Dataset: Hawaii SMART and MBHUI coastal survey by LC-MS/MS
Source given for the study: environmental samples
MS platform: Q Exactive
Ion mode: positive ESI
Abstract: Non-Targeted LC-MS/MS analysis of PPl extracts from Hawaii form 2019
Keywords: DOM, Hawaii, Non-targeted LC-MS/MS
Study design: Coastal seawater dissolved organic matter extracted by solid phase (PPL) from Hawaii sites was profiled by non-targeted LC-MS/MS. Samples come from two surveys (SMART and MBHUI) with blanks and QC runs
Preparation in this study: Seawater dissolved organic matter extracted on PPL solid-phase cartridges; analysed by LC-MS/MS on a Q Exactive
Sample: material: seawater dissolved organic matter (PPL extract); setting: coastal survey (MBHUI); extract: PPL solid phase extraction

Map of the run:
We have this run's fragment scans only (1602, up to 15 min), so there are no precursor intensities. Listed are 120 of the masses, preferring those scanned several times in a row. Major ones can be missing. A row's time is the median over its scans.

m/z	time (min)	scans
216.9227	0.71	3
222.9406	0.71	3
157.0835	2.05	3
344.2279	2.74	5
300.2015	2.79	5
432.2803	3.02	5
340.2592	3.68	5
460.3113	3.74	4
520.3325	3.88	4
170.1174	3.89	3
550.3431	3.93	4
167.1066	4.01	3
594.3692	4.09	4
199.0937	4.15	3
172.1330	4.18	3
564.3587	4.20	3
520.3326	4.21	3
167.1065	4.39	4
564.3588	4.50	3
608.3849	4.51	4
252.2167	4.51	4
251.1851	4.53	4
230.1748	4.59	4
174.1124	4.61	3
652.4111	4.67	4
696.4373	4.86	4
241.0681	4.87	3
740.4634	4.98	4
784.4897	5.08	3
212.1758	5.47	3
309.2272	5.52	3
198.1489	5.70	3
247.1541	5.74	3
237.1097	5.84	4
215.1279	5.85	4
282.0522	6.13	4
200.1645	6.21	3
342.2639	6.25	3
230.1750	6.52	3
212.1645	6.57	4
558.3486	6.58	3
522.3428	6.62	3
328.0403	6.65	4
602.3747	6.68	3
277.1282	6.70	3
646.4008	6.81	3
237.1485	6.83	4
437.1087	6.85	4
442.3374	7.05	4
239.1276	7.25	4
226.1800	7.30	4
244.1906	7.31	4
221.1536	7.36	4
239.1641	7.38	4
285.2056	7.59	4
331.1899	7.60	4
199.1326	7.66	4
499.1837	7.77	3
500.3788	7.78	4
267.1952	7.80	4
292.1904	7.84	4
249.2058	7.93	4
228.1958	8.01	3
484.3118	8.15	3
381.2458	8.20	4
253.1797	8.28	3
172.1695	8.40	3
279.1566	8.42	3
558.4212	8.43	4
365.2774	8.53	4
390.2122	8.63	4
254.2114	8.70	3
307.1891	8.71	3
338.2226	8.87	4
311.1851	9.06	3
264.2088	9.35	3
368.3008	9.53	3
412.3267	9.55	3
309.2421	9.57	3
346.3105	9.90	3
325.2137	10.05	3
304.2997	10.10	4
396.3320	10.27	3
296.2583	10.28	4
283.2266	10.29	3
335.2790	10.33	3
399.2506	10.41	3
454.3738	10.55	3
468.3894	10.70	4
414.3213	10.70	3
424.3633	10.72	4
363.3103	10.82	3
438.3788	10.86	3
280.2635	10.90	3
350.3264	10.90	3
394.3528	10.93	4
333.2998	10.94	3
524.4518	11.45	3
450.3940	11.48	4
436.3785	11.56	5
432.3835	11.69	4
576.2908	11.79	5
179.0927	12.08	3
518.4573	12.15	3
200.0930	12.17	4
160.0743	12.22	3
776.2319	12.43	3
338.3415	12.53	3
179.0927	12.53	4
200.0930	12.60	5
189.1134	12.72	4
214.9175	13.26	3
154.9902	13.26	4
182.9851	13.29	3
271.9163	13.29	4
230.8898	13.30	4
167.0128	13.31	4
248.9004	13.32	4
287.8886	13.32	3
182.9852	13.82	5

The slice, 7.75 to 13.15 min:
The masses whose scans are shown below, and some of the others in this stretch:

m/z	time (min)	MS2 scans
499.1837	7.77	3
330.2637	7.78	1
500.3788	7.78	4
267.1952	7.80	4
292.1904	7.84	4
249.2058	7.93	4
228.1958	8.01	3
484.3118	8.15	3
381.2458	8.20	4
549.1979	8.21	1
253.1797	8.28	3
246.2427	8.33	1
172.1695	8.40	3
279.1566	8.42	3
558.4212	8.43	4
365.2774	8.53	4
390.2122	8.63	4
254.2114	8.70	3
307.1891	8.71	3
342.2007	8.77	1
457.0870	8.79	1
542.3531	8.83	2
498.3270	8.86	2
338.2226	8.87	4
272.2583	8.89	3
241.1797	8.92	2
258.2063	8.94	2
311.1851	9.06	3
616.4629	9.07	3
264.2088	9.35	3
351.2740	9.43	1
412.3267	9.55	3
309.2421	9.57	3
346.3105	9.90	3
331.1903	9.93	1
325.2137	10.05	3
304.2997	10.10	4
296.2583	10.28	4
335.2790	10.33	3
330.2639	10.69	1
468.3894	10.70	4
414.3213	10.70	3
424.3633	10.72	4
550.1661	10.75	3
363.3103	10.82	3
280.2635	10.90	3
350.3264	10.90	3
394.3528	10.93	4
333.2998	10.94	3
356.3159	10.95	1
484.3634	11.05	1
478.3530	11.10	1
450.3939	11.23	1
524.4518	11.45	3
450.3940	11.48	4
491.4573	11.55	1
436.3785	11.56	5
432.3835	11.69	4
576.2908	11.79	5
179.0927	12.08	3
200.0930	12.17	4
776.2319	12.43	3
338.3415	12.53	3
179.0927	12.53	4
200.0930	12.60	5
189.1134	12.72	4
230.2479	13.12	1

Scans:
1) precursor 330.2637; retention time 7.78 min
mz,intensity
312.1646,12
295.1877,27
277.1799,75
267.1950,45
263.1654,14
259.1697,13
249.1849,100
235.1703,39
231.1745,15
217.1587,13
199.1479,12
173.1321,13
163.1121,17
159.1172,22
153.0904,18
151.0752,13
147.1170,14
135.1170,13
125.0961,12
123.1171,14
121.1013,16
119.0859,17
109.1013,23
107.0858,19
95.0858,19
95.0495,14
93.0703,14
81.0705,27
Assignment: Likely formula C18H32O4 ([M+NH4]+, ion C18H36NO4+). (p = 0.73).
Fragment ions: m/z 81.0705 C6H9+ | m/z 93.0703 C7H9+ | m/z 95.0495 C6H7O+ | m/z 95.0858 C7H11+ | m/z 107.0858 C8H11+ | m/z 109.1013 C8H13+ | m/z 119.0859 C9H11+ | m/z 123.1171 C9H15+ | m/z 125.0961 C8H13O+ | m/z 135.1170 C10H15+ | m/z 147.1170 C11H15+ | m/z 151.0752 C9H11O2+ | m/z 159.1172 C12H15+ | m/z 163.1121 C11H15O+ | m/z 173.1321 C13H17+ | m/z 199.1479 C15H19+ | m/z 217.1587 C15H21O+ | m/z 231.1745 C16H23O+ | m/z 235.1703 C15H23O2+ | m/z 249.1849 C16H25O2+

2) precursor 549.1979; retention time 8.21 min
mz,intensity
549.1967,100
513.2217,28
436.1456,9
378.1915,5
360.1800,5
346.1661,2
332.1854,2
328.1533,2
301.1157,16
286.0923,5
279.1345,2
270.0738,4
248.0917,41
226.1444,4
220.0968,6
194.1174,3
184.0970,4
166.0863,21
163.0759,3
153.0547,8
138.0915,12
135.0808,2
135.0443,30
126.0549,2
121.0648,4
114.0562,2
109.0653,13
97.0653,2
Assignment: By mass alone: 153.0547 C8H9O3+, 138.0915 C8H12NO+, 135.0808 C9H11O+, 121.0648 C8H9O+, 109.0653 C7H9O+, 97.0653 C6H9O+.

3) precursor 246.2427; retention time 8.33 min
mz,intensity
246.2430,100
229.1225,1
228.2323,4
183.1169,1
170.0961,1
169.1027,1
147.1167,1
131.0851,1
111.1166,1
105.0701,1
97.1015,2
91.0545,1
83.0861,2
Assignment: Likely formula C14H31NO2 ([M+H]+, ion C14H32NO2+). (p = 0.90).
Fragment ions: m/z 83.0861 C6H11+ | m/z 97.1015 C7H13+ | m/z 111.1166 C8H15+ | m/z 228.2323 C14H30NO+ | m/z 246.2430 precursor

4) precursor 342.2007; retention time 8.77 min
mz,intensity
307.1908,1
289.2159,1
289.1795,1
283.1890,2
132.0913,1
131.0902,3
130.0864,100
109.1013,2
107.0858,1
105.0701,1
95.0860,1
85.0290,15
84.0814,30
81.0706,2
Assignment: By mass alone: 130.0864 C6H12NO2+, 85.0290 C4H5O2+, 84.0814 C5H10N+. Often a marker: 84.0814 (lysine or pipecolate immonium); isomers are possible.

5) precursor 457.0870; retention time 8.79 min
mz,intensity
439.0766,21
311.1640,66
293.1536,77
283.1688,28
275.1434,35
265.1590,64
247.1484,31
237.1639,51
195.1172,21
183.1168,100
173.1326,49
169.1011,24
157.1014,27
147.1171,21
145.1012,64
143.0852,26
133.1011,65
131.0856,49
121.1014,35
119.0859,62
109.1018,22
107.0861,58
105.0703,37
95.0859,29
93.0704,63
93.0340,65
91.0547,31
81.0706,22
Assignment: By mass alone: 173.1326 C13H17+, 157.1014 C12H13+, 147.1171 C11H15+, 145.1012 C11H13+, 131.0856 C10H11+, 119.0859 C9H11+, 109.1018 C8H13+, 107.0861 C8H11+, 105.0703 C8H9+, 95.0859 C7H11+, 93.0704 C7H9+, 93.0340 C6H5O+, 91.0547 C7H7+, 81.0706 C6H9+. Often a marker: 91.0547 (benzyl or tropylium); isomers are possible.

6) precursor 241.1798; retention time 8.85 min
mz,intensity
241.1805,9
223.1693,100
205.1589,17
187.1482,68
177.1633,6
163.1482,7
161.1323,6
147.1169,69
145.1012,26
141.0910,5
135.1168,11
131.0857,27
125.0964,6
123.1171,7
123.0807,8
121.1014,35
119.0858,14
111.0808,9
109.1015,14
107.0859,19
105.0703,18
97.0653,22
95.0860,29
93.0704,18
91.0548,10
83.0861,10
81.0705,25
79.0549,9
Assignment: A weak lead: FA 14:2;O, C14H24O3, [M+H]+. (p = 0.51).
Fragment ions: m/z 79.0549 C6H7+ | m/z 81.0705 C6H9+ | m/z 83.0861 C6H11+ | m/z 91.0548 C7H7+ | m/z 93.0704 C7H9+ | m/z 95.0860 C7H11+ | m/z 97.0653 C6H9O+ | m/z 105.0703 C8H9+ | m/z 107.0859 C8H11+ | m/z 109.1015 C8H13+ | m/z 111.0808 C7H11O+ | m/z 119.0858 C9H11+ | m/z 123.0807 C8H11O+ | m/z 123.1171 C9H15+ | m/z 125.0964 C8H13O+ | m/z 131.0857 C10H11+ | m/z 135.1168 C10H15+ | m/z 141.0910 C8H13O2+ | m/z 145.1012 C11H13+ | m/z 147.1169 C11H15+ | m/z 161.1323 C12H17+ | m/z 163.1482 C12H19+ | m/z 187.1482 C14H19+ | m/z 205.1589 C14H21O+ | m/z 223.1693 C14H23O2+ | m/z 241.1805 precursor

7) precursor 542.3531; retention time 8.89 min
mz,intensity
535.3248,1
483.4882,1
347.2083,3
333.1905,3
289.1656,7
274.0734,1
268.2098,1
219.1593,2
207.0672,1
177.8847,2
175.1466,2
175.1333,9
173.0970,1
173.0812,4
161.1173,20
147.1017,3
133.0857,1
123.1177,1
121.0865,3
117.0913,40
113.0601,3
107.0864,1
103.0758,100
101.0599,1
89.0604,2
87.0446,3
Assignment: Likely formula C25H48O11 ([M+NH4]+, ion C25H52NO11+). (p = 0.95).
Fragment ions: m/z 103.0758 C5H11O2+ | m/z 117.0913 C6H13O2+ | m/z 161.1173 C8H17O3+ | m/z 175.1333 C9H19O3+ | m/z 289.1656 C14H25O6+

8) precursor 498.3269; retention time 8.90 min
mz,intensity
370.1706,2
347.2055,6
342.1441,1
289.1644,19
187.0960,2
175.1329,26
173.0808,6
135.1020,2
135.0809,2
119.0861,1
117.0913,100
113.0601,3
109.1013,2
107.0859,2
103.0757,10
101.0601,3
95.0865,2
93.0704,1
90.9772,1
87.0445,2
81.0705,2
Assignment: Likely formula C23H44O10 ([M+NH4]+, ion C23H48NO10+). (p = 0.94).
Fragment ions: m/z 103.0757 C5H11O2+ | m/z 117.0913 C6H13O2+ | m/z 173.0808 C8H13O4+ | m/z 175.1329 C9H19O3+

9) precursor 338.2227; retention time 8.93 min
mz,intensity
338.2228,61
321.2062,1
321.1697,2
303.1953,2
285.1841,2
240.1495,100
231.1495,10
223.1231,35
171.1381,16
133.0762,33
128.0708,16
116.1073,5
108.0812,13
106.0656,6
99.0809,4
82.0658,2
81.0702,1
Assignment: Likely formula C21H27N3O ([M+H]+, ion C21H28N3O+). (p = 0.97).
Fragment ions: m/z 106.0656 C7H8N+ | m/z 108.0812 C7H10N+ | m/z 116.1073 C6H14NO+ | m/z 133.0762 C8H9N2+ | m/z 223.1231 C15H15N2+ | m/z 231.1495 C14H19N2O+ | m/z 240.1495 C15H18N3+ | m/z 338.2228 precursor
Possible structures for C21H27N3O [M+H]+ (probability): CCCCCC(=O)NC(=Nc1ccc(C)cc1)Nc1ccc(C)cc1 (in silico), p=15% | something else, p=85%

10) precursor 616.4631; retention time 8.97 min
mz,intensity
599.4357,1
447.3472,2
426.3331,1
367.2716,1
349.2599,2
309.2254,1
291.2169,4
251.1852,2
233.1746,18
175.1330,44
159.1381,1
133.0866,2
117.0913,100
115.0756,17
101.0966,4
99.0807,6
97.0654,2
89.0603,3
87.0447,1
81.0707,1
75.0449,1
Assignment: PPG (10), CC(O)COC(C)COC(C)COC(C)COC(C)COC(C)COC(C)COC(C)COC(C)COC(C)CO or a close isomer (C30H62O11, [M+NH4]+). (p = 0.95). Likely class: Organooxygen compounds.
Fragment ions: m/z 99.0807 C6H11O+ | m/z 115.0756 C6H11O2+ | m/z 117.0913 C6H13O2+ | m/z 175.1330 C9H19O3+ | m/z 233.1746 C12H25O4+ | m/z 291.2169 C15H31O5+
Possible structures for C30H62O11 [M+NH4]+ (probability): PPG (10), CC(O)COC(C)COC(C)COC(C)COC(C)COC(C)COC(C)COC(C)COC(C)COC(C)CO, p=48% | CC(O)COC(C)COC(C)COC(C)COC(C)COCC(C)OCC(C)OCC(C)OCC(C)OCC(C)O, p=10% | something else, p=42%

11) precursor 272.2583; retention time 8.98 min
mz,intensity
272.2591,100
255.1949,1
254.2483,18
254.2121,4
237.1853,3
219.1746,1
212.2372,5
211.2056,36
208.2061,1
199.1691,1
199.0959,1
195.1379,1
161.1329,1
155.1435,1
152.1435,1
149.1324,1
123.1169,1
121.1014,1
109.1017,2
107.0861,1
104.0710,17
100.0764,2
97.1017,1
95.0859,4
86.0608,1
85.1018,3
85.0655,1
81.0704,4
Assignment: Ion formula C16H34NO2+; adduct and structure open. (p = 0.97).
Fragment ions: m/z 81.0704 C6H9+ | m/z 85.1018 C6H13+ | m/z 95.0859 C7H11+ | m/z 100.0764 C5H10NO+ | m/z 104.0710 C4H10NO2+ | m/z 109.1017 C8H13+ | m/z 211.2056 C14H27O+ | m/z 212.2372 C14H30N+ | m/z 254.2483 C16H32NO+ | m/z 272.2591 precursor

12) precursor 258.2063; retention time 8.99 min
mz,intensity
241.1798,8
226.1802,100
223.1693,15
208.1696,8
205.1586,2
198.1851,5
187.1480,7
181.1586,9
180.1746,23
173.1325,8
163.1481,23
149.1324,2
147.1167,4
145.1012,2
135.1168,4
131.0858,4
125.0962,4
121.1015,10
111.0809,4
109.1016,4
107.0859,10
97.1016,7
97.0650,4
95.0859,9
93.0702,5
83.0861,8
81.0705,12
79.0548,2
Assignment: Comes out with scan 6, and the two masses fit one molecule, C14H24O3, as [M+H]+ there and [M+NH4]+ here. So this ion is probably C14H28NO3+.
Fragment ions: m/z 81.0705 C6H9+ | m/z 83.0861 C6H11+ | m/z 93.0702 C7H9+ | m/z 95.0859 C7H11+ | m/z 97.1016 C7H13+ | m/z 107.0859 C8H11+ | m/z 131.0858 C10H11+ | m/z 147.1167 C11H15+ | m/z 163.1481 C12H19+ | m/z 173.1325 C13H17+ | m/z 180.1746 C12H22N+ | m/z 181.1586 C12H21O+ | m/z 187.1480 C14H19+ | m/z 198.1851 C12H24NO+ | m/z 208.1696 C13H22NO+ | m/z 223.1693 C14H23O2+ | m/z 226.1802 C13H24NO2+ | m/z 241.1798 C14H25O3+
Possible structures for C14H27NO3 [M+H]+ (probability): COC(=O)CCCCCCCCCCCC(N)=O (in silico), p=9% | 14-amino-14-oxotetradecanoic acid, NC(=O)CCCCCCCCCCCCC(=O)O (in silico), p=3% | something else, p=88%

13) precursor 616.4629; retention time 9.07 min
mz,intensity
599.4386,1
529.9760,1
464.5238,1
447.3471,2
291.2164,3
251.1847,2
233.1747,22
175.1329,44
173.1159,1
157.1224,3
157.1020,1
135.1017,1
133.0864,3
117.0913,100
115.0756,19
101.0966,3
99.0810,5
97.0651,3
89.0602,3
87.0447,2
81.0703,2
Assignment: PPG (10), CC(O)COC(C)COC(C)COC(C)COC(C)COC(C)COC(C)COC(C)COC(C)COC(C)CO or a close isomer (C30H62O11, [M+NH4]+). (p = 0.95).
Fragment ions: m/z 99.0810 C6H11O+ | m/z 115.0756 C6H11O2+ | m/z 117.0913 C6H13O2+ | m/z 175.1329 C9H19O3+ | m/z 233.1747 C12H25O4+
Possible structures for C30H62O11 [M+NH4]+ (probability): PPG (10), CC(O)COC(C)COC(C)COC(C)COC(C)COC(C)COC(C)COC(C)COC(C)COC(C)CO, p=48% | CC(O)COC(C)COC(C)COC(C)COC(C)COCC(C)OCC(C)OCC(C)OCC(C)OCC(C)O, p=10% | something else, p=42%

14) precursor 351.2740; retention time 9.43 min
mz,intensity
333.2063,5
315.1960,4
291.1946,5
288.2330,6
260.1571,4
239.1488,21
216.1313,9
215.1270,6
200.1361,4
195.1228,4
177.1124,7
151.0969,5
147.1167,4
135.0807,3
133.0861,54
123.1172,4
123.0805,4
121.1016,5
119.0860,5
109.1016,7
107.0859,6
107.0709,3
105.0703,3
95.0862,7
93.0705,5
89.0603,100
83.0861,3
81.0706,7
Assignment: Likely formula C18H38O6 ([M+H]+, ion C18H39O6+). (p = 0.89).
Fragment ions: m/z 81.0706 C6H9+ | m/z 89.0603 C4H9O2+ | m/z 93.0705 C7H9+ | m/z 95.0862 C7H11+ | m/z 107.0859 C8H11+ | m/z 109.1016 C8H13+ | m/z 119.0860 C9H11+ | m/z 123.0805 C8H11O+ | m/z 133.0861 C6H13O3+ | m/z 151.0969 C6H15O4+ | m/z 177.1124 C8H17O4+ | m/z 239.1488 C10H23O6+
Possible structures for C18H38O6 [M+H]+ (probability): 3,6,9,12,15-Pentaoxatricosan-1-ol, CCCCCCCCOCCOCCOCCOCCOCCO, p=50% | CCCCCC(CC)OCCOCCOCCOCCOCCO, p=4% | something else, p=46%

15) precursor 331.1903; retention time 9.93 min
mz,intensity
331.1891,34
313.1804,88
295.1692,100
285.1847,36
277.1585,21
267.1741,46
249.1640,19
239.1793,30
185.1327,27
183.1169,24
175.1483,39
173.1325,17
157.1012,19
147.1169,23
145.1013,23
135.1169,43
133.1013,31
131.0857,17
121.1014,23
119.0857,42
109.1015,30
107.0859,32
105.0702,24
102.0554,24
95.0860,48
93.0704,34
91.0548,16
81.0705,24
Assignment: Ion formula C20H27O4+; adduct and structure open. (p = 1.00).
Fragment ions: m/z 81.0705 C6H9+ | m/z 91.0548 C7H7+ | m/z 93.0704 C7H9+ | m/z 95.0860 C7H11+ | m/z 105.0702 C8H9+ | m/z 107.0859 C8H11+ | m/z 109.1015 C8H13+ | m/z 119.0857 C9H11+ | m/z 131.0857 C10H11+ | m/z 133.1013 C10H13+ | m/z 135.1169 C10H15+ | m/z 145.1013 C11H13+ | m/z 147.1169 C11H15+ | m/z 157.1012 C12H13+ | m/z 173.1325 C13H17+ | m/z 175.1483 C13H19+ | m/z 183.1169 C14H15+ | m/z 185.1327 C14H17+ | m/z 239.1793 C18H23+ | m/z 249.1640 C19H21+ | m/z 313.1804 C20H25O3+ | m/z 331.1891 precursor

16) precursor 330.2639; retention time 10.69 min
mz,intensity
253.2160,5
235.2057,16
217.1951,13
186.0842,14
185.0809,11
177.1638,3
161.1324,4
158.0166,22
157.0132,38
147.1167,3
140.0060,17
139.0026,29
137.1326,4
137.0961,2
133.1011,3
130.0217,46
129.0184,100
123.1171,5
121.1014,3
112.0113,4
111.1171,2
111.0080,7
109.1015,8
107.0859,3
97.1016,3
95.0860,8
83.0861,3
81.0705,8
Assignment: Ion formula probably C18H36NO4+.

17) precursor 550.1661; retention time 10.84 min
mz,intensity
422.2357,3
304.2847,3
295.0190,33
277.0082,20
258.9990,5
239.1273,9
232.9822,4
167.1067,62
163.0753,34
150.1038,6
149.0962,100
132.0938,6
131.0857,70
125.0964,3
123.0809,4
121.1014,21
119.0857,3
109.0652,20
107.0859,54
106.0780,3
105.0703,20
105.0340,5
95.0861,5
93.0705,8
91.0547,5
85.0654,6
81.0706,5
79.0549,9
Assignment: C23H23F3N7O6+ fits the precursor's mass; [M+H]+ of C23H22F3N7O6. Structure not assigned.
Fragment ions: m/z 81.0706 C6H9+ | m/z 85.0654 C5H9O+ | m/z 91.0547 C7H7+ | m/z 95.0861 C7H11+ | m/z 105.0703 C8H9+ | m/z 107.0859 C8H11+ | m/z 109.0652 C7H9O+ | m/z 131.0857 C10H11+ | m/z 132.0938 C5H11FN3+ | m/z 149.0962 C10H13O+ | m/z 167.1067 C10H15O2+ | m/z 239.1273 C6H16FN6O3+

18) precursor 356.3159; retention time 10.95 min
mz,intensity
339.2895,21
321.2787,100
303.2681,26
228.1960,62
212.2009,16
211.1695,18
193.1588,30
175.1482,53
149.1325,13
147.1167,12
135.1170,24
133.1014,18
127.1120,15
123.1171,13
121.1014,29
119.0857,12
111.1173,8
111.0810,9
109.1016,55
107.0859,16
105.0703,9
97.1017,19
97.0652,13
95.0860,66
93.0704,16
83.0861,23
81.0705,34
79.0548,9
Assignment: Ion formula C21H42NO3+; adduct and structure open. (p = 1.00).
Fragment ions: m/z 79.0548 C6H7+ | m/z 81.0705 C6H9+ | m/z 83.0861 C6H11+ | m/z 93.0704 C7H9+ | m/z 95.0860 C7H11+ | m/z 97.0652 C6H9O+ | m/z 97.1017 C7H13+ | m/z 105.0703 C8H9+ | m/z 107.0859 C8H11+ | m/z 109.1016 C8H13+ | m/z 111.0810 C7H11O+ | m/z 111.1173 C8H15+ | m/z 119.0857 C9H11+ | m/z 123.1171 C9H15+ | m/z 127.1120 C8H15O+ | m/z 133.1014 C10H13+ | m/z 135.1170 C10H15+ | m/z 147.1167 C11H15+ | m/z 149.1325 C11H17+ | m/z 175.1482 C13H19+ | m/z 193.1588 C13H21O+ | m/z 211.1695 C13H23O2+ | m/z 212.2009 C13H26NO+ | m/z 228.1960 C13H26NO2+

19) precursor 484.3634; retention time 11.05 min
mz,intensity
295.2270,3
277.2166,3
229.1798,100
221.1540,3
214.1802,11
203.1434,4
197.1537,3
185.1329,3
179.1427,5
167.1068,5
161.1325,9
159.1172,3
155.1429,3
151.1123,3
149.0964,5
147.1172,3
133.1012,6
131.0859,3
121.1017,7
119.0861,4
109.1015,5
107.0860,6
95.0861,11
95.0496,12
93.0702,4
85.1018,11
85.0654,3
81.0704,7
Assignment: Likely formula C27H46O6 ([M+NH4]+, ion C27H50NO6+). (p = 0.84).
Fragment ions: m/z 81.0704 C6H9+ | m/z 85.1018 C6H13+ | m/z 93.0702 C7H9+ | m/z 95.0496 C6H7O+ | m/z 95.0861 C7H11+ | m/z 107.0860 C8H11+ | m/z 109.1015 C8H13+ | m/z 133.1012 C10H13+ | m/z 149.0964 C10H13O+ | m/z 161.1325 C12H17+ | m/z 167.1068 C10H15O2+ | m/z 179.1427 C12H19O+ | m/z 203.1434 C14H19O+ | m/z 214.1802 C12H24NO2+ | m/z 229.1798 C13H25O3+

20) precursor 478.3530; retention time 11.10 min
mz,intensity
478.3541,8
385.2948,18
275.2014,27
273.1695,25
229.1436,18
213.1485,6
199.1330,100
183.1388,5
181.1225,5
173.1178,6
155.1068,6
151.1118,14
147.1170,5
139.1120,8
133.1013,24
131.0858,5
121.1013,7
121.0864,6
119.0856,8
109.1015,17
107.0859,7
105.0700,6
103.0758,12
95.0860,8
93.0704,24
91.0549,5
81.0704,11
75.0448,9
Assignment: Ion formula probably C28H48NO5+. (p = 0.59).
Fragment ions: m/z 75.0448 C3H7O2+ | m/z 81.0704 C6H9+ | m/z 91.0549 C7H7+ | m/z 93.0704 C7H9+ | m/z 95.0860 C7H11+ | m/z 103.0758 C5H11O2+ | m/z 105.0700 C8H9+ | m/z 107.0859 C8H11+ | m/z 109.1015 C8H13+ | m/z 119.0856 C9H11+ | m/z 131.0858 C10H11+ | m/z 133.1013 C10H13+ | m/z 139.1120 C9H15O+ | m/z 147.1170 C11H15+ | m/z 151.1118 C10H15O+ | m/z 155.1068 C9H15O2+ | m/z 173.1178 C9H17O3+ | m/z 181.1225 C11H17O2+ | m/z 183.1388 C11H19O2+ | m/z 199.1330 C11H19O3+ | m/z 213.1485 C12H21O3+ | m/z 229.1436 C12H21O4+ | m/z 275.2014 C18H27O2+ | m/z 478.3541 precursor

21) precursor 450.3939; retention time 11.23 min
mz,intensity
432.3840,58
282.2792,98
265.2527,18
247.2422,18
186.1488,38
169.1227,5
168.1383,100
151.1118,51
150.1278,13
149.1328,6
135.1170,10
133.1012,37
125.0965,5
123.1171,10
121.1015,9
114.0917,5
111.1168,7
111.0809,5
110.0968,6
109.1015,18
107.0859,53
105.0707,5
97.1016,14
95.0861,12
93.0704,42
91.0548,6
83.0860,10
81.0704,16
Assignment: Likely formula C28H51NO3 ([M+H]+, ion C28H52NO3+). (p = 0.77).
Fragment ions: m/z 81.0704 C6H9+ | m/z 83.0860 C6H11+ | m/z 91.0548 C7H7+ | m/z 93.0704 C7H9+ | m/z 95.0861 C7H11+ | m/z 97.1016 C7H13+ | m/z 105.0707 C8H9+ | m/z 107.0859 C8H11+ | m/z 109.1015 C8H13+ | m/z 110.0968 C7H12N+ | m/z 111.0809 C7H11O+ | m/z 111.1168 C8H15+ | m/z 114.0917 C6H12NO+ | m/z 123.1171 C9H15+ | m/z 125.0965 C8H13O+ | m/z 133.1012 C10H13+ | m/z 135.1170 C10H15+ | m/z 149.1328 C11H17+ | m/z 150.1278 C10H16N+ | m/z 151.1118 C10H15O+ | m/z 168.1383 C10H18NO+ | m/z 169.1227 C10H17O2+ | m/z 186.1488 C10H20NO2+ | m/z 247.2422 C18H31+ | m/z 265.2527 C18H33O+ | m/z 282.2792 C18H36NO+ | m/z 432.3840 C28H50NO2+

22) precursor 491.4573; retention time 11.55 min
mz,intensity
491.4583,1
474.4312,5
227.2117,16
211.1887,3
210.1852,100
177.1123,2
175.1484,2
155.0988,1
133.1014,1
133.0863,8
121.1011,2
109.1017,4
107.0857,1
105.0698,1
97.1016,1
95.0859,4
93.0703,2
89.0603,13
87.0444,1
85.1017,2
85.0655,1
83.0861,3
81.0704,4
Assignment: Likely formula C31H58N2O2 ([M+H]+, ion C31H59N2O2+). (p = 0.73).
Fragment ions: m/z 95.0859 C7H11+ | m/z 109.1017 C8H13+ | m/z 210.1852 C13H24NO+ | m/z 227.2117 C13H27N2O+ | m/z 474.4312 C31H56NO2+ | m/z 491.4583 precursor

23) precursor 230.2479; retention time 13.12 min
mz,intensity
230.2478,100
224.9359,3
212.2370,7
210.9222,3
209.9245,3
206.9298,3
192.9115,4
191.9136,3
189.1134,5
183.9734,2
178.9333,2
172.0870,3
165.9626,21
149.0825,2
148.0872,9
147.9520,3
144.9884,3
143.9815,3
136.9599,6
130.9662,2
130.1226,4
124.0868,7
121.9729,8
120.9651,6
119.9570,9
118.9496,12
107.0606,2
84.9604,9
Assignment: Ion formula probably C14H32NO+. The call may need more than this one scan.

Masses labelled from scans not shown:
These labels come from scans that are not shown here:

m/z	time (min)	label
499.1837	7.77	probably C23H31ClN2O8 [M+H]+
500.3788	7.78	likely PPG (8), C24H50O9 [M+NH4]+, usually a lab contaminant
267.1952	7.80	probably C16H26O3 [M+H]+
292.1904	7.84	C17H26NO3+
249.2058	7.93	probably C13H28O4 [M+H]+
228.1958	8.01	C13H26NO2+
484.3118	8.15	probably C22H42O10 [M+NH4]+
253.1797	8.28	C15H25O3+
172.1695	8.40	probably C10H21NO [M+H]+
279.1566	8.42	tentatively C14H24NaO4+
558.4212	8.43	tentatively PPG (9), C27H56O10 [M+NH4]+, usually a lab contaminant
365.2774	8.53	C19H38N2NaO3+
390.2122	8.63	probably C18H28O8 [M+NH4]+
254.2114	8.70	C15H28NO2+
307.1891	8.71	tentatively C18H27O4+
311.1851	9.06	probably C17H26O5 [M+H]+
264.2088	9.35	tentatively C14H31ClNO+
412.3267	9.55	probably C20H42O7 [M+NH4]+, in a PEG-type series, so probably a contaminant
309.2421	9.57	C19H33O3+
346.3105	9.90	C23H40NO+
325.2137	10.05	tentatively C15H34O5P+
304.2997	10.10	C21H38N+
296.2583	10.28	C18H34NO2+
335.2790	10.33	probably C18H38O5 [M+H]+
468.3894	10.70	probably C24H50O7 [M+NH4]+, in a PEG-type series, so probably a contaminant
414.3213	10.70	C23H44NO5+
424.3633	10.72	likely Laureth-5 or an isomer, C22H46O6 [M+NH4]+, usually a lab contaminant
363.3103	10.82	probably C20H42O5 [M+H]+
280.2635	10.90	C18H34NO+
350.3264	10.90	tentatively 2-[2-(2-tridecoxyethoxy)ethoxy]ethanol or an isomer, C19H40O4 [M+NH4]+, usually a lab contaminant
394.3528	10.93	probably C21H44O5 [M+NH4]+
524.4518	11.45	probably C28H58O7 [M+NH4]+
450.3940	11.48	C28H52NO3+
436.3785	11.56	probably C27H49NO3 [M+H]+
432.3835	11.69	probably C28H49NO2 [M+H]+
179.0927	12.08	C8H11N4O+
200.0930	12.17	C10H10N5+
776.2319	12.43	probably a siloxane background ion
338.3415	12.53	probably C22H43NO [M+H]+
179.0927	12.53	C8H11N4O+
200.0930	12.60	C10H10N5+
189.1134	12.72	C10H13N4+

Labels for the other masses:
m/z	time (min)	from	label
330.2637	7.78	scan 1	probably C18H32O4 [M+NH4]+
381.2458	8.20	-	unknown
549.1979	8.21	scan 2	unknown
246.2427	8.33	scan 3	probably C14H31NO2 [M+H]+
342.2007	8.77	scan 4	unknown
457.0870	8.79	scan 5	unknown
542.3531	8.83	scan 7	probably C25H48O11 [M+NH4]+
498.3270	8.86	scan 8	probably C23H44O10 [M+NH4]+
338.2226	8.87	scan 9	probably C21H27N3O [M+H]+
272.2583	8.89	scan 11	C16H34NO2+
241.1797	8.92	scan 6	tentatively FA 14:2;O, C14H24O3 [M+H]+
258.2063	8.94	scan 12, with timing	probably [M+NH4]+ of the molecule that gives 241.1797 (tentatively FA 14:2;O)
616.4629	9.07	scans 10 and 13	PPG (10) or an isomer, C30H62O11 [M+NH4]+, usually a lab contaminant
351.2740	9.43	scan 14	probably C18H38O6 [M+H]+
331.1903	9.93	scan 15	C20H27O4+
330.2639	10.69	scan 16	tentatively C18H36NO4+
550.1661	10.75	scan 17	probably C23H22F3N7O6 [M+H]+
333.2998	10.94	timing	probably [M+H]+ of the molecule that gives 350.3264 (tentatively 2-[2-(2-tridecoxyethoxy)ethoxy]ethanol or an isomer), usually a lab contaminant
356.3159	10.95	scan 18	C21H42NO3+
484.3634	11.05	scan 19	probably C27H46O6 [M+NH4]+
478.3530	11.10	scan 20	tentatively C28H48NO5+
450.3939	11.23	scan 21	probably C28H51NO3 [M+H]+
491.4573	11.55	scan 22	probably C31H58N2O2 [M+H]+
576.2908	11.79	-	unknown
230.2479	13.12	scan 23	tentatively C14H32NO+

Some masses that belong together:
- At 8.92 min, 2 masses probably come from one molecule, tentatively FA 14:2;O (C14H24O3): 241.1797 [M+H]+ and 258.2063 [M+NH4]+.
- At 10.90 min, 2 masses probably come from one molecule, tentatively 2-[2-(2-tridecoxyethoxy)ethoxy]ethanol or an isomer (C19H40O4), usually a lab contaminant: 350.3264 [M+NH4]+ and 333.2998 [M+H]+.